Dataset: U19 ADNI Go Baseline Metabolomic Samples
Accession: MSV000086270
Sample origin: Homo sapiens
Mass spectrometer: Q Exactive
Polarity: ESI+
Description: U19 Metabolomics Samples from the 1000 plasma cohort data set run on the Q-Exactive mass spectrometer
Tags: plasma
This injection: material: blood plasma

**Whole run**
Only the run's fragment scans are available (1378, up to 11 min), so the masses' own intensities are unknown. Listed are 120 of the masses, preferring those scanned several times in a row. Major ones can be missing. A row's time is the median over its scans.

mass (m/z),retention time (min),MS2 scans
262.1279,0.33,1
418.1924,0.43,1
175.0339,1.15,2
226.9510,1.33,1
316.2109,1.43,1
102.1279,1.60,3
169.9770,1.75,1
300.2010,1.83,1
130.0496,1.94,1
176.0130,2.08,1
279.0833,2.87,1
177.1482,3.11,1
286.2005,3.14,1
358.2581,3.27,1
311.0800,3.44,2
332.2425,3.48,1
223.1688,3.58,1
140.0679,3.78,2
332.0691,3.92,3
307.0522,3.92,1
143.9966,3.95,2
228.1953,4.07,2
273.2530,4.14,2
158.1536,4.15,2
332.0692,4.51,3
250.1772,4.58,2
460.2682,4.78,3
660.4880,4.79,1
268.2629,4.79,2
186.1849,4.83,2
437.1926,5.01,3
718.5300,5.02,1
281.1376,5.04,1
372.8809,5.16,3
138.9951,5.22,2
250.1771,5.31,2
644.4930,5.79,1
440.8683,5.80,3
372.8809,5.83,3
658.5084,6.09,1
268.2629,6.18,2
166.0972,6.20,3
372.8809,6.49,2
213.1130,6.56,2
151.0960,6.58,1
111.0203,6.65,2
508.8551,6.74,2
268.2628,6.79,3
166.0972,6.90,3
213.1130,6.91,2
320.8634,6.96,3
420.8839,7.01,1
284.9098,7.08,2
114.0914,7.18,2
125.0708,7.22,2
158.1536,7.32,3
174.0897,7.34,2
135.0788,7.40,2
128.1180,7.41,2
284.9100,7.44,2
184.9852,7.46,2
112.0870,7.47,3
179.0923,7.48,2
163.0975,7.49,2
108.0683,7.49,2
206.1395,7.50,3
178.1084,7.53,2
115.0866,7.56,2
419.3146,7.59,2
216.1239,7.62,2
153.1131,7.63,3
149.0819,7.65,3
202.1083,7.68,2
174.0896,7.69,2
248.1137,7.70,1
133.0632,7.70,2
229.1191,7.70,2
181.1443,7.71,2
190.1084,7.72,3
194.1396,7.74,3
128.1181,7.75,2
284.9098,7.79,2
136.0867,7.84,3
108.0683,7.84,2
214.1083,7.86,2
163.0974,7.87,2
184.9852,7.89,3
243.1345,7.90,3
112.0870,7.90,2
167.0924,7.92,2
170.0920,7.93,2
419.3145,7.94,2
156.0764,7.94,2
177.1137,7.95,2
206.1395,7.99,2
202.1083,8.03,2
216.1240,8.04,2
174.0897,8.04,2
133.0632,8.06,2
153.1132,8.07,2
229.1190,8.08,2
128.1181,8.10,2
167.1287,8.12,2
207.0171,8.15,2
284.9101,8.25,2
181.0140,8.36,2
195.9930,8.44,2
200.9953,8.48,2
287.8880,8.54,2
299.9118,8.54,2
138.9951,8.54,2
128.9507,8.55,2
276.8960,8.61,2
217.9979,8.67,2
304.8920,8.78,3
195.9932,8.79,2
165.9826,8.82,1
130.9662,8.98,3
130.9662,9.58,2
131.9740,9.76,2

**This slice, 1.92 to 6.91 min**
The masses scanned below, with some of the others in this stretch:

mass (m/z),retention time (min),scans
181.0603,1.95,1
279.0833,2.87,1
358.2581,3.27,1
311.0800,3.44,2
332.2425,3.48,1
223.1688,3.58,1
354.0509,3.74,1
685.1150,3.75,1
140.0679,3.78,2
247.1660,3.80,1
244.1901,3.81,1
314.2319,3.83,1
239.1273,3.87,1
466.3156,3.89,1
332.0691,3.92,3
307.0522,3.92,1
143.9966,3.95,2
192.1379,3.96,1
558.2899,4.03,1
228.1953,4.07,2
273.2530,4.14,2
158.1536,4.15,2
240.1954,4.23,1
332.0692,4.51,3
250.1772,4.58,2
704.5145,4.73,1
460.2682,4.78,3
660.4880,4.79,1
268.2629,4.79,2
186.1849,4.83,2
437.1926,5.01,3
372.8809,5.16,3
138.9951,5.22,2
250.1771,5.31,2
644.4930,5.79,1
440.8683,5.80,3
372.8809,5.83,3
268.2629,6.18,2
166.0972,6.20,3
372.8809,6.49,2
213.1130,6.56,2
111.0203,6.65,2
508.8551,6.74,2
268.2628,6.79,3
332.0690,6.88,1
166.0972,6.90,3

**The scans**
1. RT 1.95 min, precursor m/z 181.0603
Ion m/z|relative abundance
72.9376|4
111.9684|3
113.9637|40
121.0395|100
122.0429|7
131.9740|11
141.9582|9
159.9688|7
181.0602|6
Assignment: C8H9N2O3+; most likely C8H8N2O3 as [M+H]+. No structure assigned. Confidence 0.94.
Peaks: m/z 181.0602 C8H9N2O3+ precursor; m/z 121.0395 C6H5N2O+ loss of C2H4O2

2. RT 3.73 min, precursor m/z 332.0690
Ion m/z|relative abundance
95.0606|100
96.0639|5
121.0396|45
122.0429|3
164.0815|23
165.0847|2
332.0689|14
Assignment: C15H13N3O4S, seen as [M+H]+. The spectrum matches Piroxicam, CN1C(C(=O)Nc2ccccn2)=C(O)c2ccccc2S1(=O)=O (MSI level 2). Could also be COC(=O)Nc1nc2ccc(S(=O)(=O)c3ccccc3)cc2[nH]1. Belongs to Benzothiazines.
Peaks: m/z 332.0689 C15H14N3O4S+ precursor; m/z 164.0815 C8H10N3O+; m/z 121.0396 C6H5N2O+; m/z 95.0606 C5H7N2+

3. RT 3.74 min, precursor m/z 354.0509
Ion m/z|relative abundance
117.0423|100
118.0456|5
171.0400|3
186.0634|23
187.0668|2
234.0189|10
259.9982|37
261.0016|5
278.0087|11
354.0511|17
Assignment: C15H13N3O4S, seen as [M+Na]+; assigned to Piroxicam, CN1C(C(=O)Nc2ccccn2)=C(O)c2ccccc2S1(=O)=O. Confidence 0.92.
Ranked candidates for C15H13N3O4S [M+Na]+: 0.92 Piroxicam, CN1C(C(=O)Nc2ccccn2)=C(O)c2ccccc2S1(=O)=O; 0.08 none of these
Peaks: m/z 354.0511 C15H13N3NaO4S+ precursor; m/z 259.9982 C10H7NNaO4S+ loss of C5H6N2; m/z 186.0634 C8H9N3NaO+; m/z 117.0423 C5H6N2Na+

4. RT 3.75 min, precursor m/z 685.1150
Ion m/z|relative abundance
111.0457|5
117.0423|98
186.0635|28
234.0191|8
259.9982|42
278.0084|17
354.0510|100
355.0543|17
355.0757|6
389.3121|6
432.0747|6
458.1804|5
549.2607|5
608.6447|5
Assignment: Elutes with scan 3, and together they fit one molecule, C15H13N3O4S, as [M+Na]+ there and [2M+Na]+ here. Tentative: Piroxicam (C15H13N3O4S, [2M+Na]+), CN1C(C(=O)Nc2ccccn2)=C(O)c2ccccc2S1(=O)=O, or a close isomer. Class: Organoheterocyclic compounds > Benzothiazines.
Peaks: m/z 259.9982 C10H7NNaO4S+; m/z 186.0635 C8H9N3NaO+; m/z 117.0423 C5H6N2Na+

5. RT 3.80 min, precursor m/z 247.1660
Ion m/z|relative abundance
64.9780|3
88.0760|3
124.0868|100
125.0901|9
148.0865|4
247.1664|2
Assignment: The ion is C12H19N6+. Confidence 0.97.
Peaks: m/z 247.1664 C12H19N6+ precursor; m/z 124.0868 C6H10N3+

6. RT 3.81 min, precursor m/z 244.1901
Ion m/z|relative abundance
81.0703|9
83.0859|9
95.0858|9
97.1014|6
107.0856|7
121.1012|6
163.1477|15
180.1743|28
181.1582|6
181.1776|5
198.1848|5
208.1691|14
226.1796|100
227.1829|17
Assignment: C13H26NO3+; most likely C13H25NO3 as [M+H]+. No structure assigned. Confidence 0.98. Class: Fatty Acyls.
Ranked candidates for C13H25NO3 [M+H]+: 0.21 13-amino-13-oxotridecanoic acid, NC(=O)CCCCCCCCCCCC(=O)O (in silico); 0.79 none of these
Peaks: m/z 226.1796 C13H24NO2+ loss of H2O; m/z 208.1691 C13H22NO+ loss of 2 H2O; m/z 198.1848 C12H24NO+ loss of CH2O2; m/z 181.1582 C12H21O+ loss of CH5NO2; m/z 180.1743 C12H22N+ loss of CH2O2 + H2O; m/z 163.1477 C12H19+; m/z 121.1012 C9H13+; m/z 107.0856 C8H11+; m/z 97.1014 C7H13+; m/z 95.0858 C7H11+; m/z 83.0859 C6H11+; m/z 81.0703 C6H9+

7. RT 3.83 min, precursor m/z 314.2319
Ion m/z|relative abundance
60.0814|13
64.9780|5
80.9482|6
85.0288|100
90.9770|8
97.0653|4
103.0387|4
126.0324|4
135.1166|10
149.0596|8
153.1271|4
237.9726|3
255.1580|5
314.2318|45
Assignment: Fragments are those of a acylcarnitine. Mass fits CAR 10:1, C17H31NO4, as [M+H]+.
Peaks: m/z 314.2318 C17H32NO4+ precursor; m/z 255.1580 C14H23O4+ loss of C3H9N; m/z 153.1271 C10H17O+; m/z 149.0596 C9H9O2+; m/z 135.1166 C10H15+; m/z 85.0288 C4H5O2+; m/z 60.0814 C3H10N+

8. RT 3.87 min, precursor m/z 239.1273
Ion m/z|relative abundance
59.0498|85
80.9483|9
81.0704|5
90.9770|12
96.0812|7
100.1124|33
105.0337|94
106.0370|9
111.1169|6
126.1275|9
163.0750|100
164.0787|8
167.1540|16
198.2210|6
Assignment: C13H19O4+; most likely C13H18O4 as [M+H]+. No structure assigned. Confidence 0.98. Class: Benzene and substituted derivatives.
Ranked candidates for C13H18O4 [M+H]+: 0.05 1-(1-hydroxypropan-2-yloxy)propan-2-yl benzoate, CC(CO)OCC(C)OC(=O)c1ccccc1; 0.04 3-(3-hydroxypropoxy)propyl benzoate, O=C(OCCCOCCCO)c1ccccc1; 0.03 1-(2-hydroxypropoxy)propan-2-yl benzoate, CC(O)COCC(C)OC(=O)c1ccccc1; 0.88 none of these
Peaks: m/z 163.0750 C10H11O2+ loss of C3H8O2; m/z 111.1169 C8H15+; m/z 105.0337 C7H5O+; m/z 81.0704 C6H9+; m/z 59.0498 C3H7O+

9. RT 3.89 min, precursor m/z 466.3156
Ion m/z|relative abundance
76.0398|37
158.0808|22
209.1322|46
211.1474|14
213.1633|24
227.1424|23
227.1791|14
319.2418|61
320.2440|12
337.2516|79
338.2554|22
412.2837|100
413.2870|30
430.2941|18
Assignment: Level 3: C26H43NO6 | [M+H]+ | glycocholic acid or isomer | CC(CCC(=O)NCC(=O)O)C1CCC2C3C(O)CC4CC(O)CCC4(C)C3CC(O)C12C. (Lipids and lipid-like molecules / Steroids and steroid derivatives).
Peaks: m/z 430.2941 C26H40NO4+ loss of 2 H2O; m/z 412.2837 C26H38NO3+ loss of 3 H2O; m/z 337.2516 C24H33O+; m/z 319.2418 C24H31+; m/z 227.1791 C17H23+; m/z 227.1424 C16H19O+; m/z 213.1633 C16H21+; m/z 211.1474 C16H19+; m/z 209.1322 C16H17+; m/z 158.0808 C7H12NO3+; m/z 76.0398 C2H6NO2+

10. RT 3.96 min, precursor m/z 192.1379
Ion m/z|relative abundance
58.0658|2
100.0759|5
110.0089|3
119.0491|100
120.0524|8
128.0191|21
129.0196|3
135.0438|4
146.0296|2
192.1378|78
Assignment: The ion is C12H18NO+. Confidence 1.00. Class: Benzene and substituted derivatives.
Peaks: m/z 192.1378 C12H18NO+ precursor; m/z 119.0491 C8H7O+ loss of C4H11N; m/z 100.0759 C5H10NO+ loss of C7H8

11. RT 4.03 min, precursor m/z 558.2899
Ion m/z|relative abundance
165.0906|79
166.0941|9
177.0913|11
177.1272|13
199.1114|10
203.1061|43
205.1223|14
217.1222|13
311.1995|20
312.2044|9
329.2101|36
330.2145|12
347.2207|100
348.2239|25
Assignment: C27H44NO11+; most likely C27H40O11 as [M+NH4]+. No structure assigned. Confidence 0.96.
Peaks: m/z 347.2207 C21H31O4+; m/z 329.2101 C21H29O3+; m/z 217.1222 C14H17O2+; m/z 205.1223 C13H17O2+; m/z 203.1061 C13H15O2+; m/z 199.1114 C14H15O+; m/z 177.1272 C12H17O+; m/z 177.0913 C11H13O2+; m/z 165.0906 C10H13O2+

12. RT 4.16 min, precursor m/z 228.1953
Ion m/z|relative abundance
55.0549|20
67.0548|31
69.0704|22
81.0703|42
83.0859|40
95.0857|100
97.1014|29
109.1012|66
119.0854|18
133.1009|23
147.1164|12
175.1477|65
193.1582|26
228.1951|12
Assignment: The ion is C13H26NO2+. Confidence 1.00. Class: Fatty Acyls.
Peaks: m/z 228.1951 C13H26NO2+ precursor; m/z 193.1582 C13H21O+ loss of H2O + NH3; m/z 175.1477 C13H19+ loss of 2 H2O + NH3; m/z 147.1164 C11H15+; m/z 133.1009 C10H13+; m/z 119.0854 C9H11+; m/z 109.1012 C8H13+; m/z 97.1014 C7H13+; m/z 95.0857 C7H11+; m/z 83.0859 C6H11+; m/z 81.0703 C6H9+; m/z 69.0704 C5H9+; m/z 67.0548 C5H7+; m/z 55.0549 C4H7+

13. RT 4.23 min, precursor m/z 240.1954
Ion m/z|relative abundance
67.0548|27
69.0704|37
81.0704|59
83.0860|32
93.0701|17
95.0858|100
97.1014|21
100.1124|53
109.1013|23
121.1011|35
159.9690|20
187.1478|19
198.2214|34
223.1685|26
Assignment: The ion is C14H26NO2+. Confidence 0.99.
Peaks: m/z 223.1685 C14H23O2+ loss of NH3; m/z 187.1478 C14H19+ loss of 2 H2O + NH3; m/z 121.1011 C9H13+; m/z 109.1013 C8H13+; m/z 97.1014 C7H13+; m/z 95.0858 C7H11+; m/z 93.0701 C7H9+; m/z 83.0860 C6H11+; m/z 81.0704 C6H9+; m/z 69.0704 C5H9+; m/z 67.0548 C5H7+

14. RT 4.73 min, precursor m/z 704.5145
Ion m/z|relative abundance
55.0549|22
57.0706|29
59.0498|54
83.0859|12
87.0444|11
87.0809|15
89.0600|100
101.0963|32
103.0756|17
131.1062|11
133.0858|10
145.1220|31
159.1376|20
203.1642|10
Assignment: C34H74NO13+; most likely C34H70O13 as [M+NH4]+. No structure assigned. Confidence 0.92. Class: Organooxygen compounds.
Peaks: m/z 203.1642 C11H23O3+; m/z 159.1376 C9H19O2+; m/z 145.1220 C8H17O2+; m/z 133.0858 C6H13O3+; m/z 131.1062 C7H15O2+; m/z 103.0756 C5H11O2+; m/z 101.0963 C6H13O+; m/z 89.0600 C4H9O2+; m/z 87.0809 C5H11O+; m/z 87.0444 C4H7O2+; m/z 83.0859 C6H11+; m/z 59.0498 C3H7O+; m/z 57.0706 C4H9+; m/z 55.0549 C4H7+

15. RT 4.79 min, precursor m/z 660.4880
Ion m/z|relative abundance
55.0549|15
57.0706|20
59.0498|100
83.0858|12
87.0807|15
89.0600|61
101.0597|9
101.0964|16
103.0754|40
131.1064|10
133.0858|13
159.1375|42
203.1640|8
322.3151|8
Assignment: C32H70NO12+; most likely C32H66O12 as [M+NH4]+. No structure assigned. Confidence 0.97. Class: Organooxygen compounds.
Peaks: m/z 203.1640 C11H23O3+; m/z 159.1375 C9H19O2+; m/z 133.0858 C6H13O3+; m/z 131.1064 C7H15O2+; m/z 103.0754 C5H11O2+; m/z 101.0964 C6H13O+; m/z 101.0597 C5H9O2+; m/z 89.0600 C4H9O2+; m/z 87.0807 C5H11O+; m/z 83.0858 C6H11+; m/z 59.0498 C3H7O+; m/z 57.0706 C4H9+; m/z 55.0549 C4H7+

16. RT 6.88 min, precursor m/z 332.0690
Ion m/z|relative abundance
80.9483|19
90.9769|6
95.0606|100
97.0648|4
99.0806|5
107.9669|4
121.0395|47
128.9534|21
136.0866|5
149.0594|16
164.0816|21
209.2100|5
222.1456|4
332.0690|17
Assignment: C15H13N3O4S, seen as [M+H]+; assigned to Piroxicam, CN1C(C(=O)Nc2ccccn2)=C(O)c2ccccc2S1(=O)=O. Confidence 0.92. Class: Benzothiazines.
Ranked candidates for C15H13N3O4S [M+H]+: 0.92 Piroxicam, CN1C(C(=O)Nc2ccccn2)=C(O)c2ccccc2S1(=O)=O; 0.08 none of these
Peaks: m/z 332.0690 C15H14N3O4S+ precursor; m/z 164.0816 C8H10N3O+; m/z 149.0594 C9H9O2+; m/z 136.0866 C7H10N3+; m/z 121.0395 C6H5N2O+; m/z 95.0606 C5H7N2+

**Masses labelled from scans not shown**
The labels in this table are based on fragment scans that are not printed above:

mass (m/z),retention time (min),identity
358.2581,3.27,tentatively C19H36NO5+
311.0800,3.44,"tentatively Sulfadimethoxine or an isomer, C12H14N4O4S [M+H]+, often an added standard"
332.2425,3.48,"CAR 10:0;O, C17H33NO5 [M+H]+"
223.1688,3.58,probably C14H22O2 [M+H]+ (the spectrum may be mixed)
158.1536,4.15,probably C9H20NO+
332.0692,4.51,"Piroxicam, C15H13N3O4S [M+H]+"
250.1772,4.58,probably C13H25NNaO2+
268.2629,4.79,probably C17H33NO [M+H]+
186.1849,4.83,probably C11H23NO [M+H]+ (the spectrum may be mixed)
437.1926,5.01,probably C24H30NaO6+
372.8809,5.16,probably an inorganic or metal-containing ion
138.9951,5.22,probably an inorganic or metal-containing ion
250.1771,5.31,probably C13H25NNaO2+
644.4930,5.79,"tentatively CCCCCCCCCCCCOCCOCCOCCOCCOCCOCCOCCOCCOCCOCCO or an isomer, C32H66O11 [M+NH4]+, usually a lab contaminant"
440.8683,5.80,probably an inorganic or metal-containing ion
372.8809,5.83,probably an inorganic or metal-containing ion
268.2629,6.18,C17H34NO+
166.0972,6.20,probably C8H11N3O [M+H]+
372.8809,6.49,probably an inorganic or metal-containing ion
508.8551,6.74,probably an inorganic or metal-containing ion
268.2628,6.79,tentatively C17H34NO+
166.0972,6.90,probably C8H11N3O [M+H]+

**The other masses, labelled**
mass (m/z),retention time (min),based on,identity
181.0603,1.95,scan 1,probably C8H8N2O3 [M+H]+
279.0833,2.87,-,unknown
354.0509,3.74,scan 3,"Piroxicam, C15H13N3O4S [M+Na]+"
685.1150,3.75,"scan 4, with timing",probably [2M+Na]+ of the molecule that gives 354.0509 (Piroxicam)
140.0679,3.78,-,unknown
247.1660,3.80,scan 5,C12H19N6+
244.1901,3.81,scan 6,probably C13H25NO3 [M+H]+
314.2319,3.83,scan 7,"CAR 10:1, C17H31NO4 [M+H]+"
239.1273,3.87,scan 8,probably C13H18O4 [M+H]+
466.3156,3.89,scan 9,"tentatively glycocholic acid or an isomer, C26H43NO6 [M+H]+"
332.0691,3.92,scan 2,"putatively Piroxicam or an isomer, C15H13N3O4S [M+H]+"
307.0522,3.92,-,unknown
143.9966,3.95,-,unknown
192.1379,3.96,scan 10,C12H18NO+
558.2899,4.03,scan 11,probably C27H40O11 [M+NH4]+
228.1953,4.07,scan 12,C13H26NO2+
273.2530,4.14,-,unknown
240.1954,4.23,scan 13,C14H26NO2+
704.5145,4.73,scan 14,probably C34H70O13 [M+NH4]+
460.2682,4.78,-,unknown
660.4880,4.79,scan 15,probably C32H66O12 [M+NH4]+
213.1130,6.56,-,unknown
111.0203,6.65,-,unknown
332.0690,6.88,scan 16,"Piroxicam, C15H13N3O4S [M+H]+"

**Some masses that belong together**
- At 3.74 min, 2 masses probably come from one molecule, Piroxicam (C15H13N3O4S): 354.0509 [M+Na]+ and 685.1150 [2M+Na]+.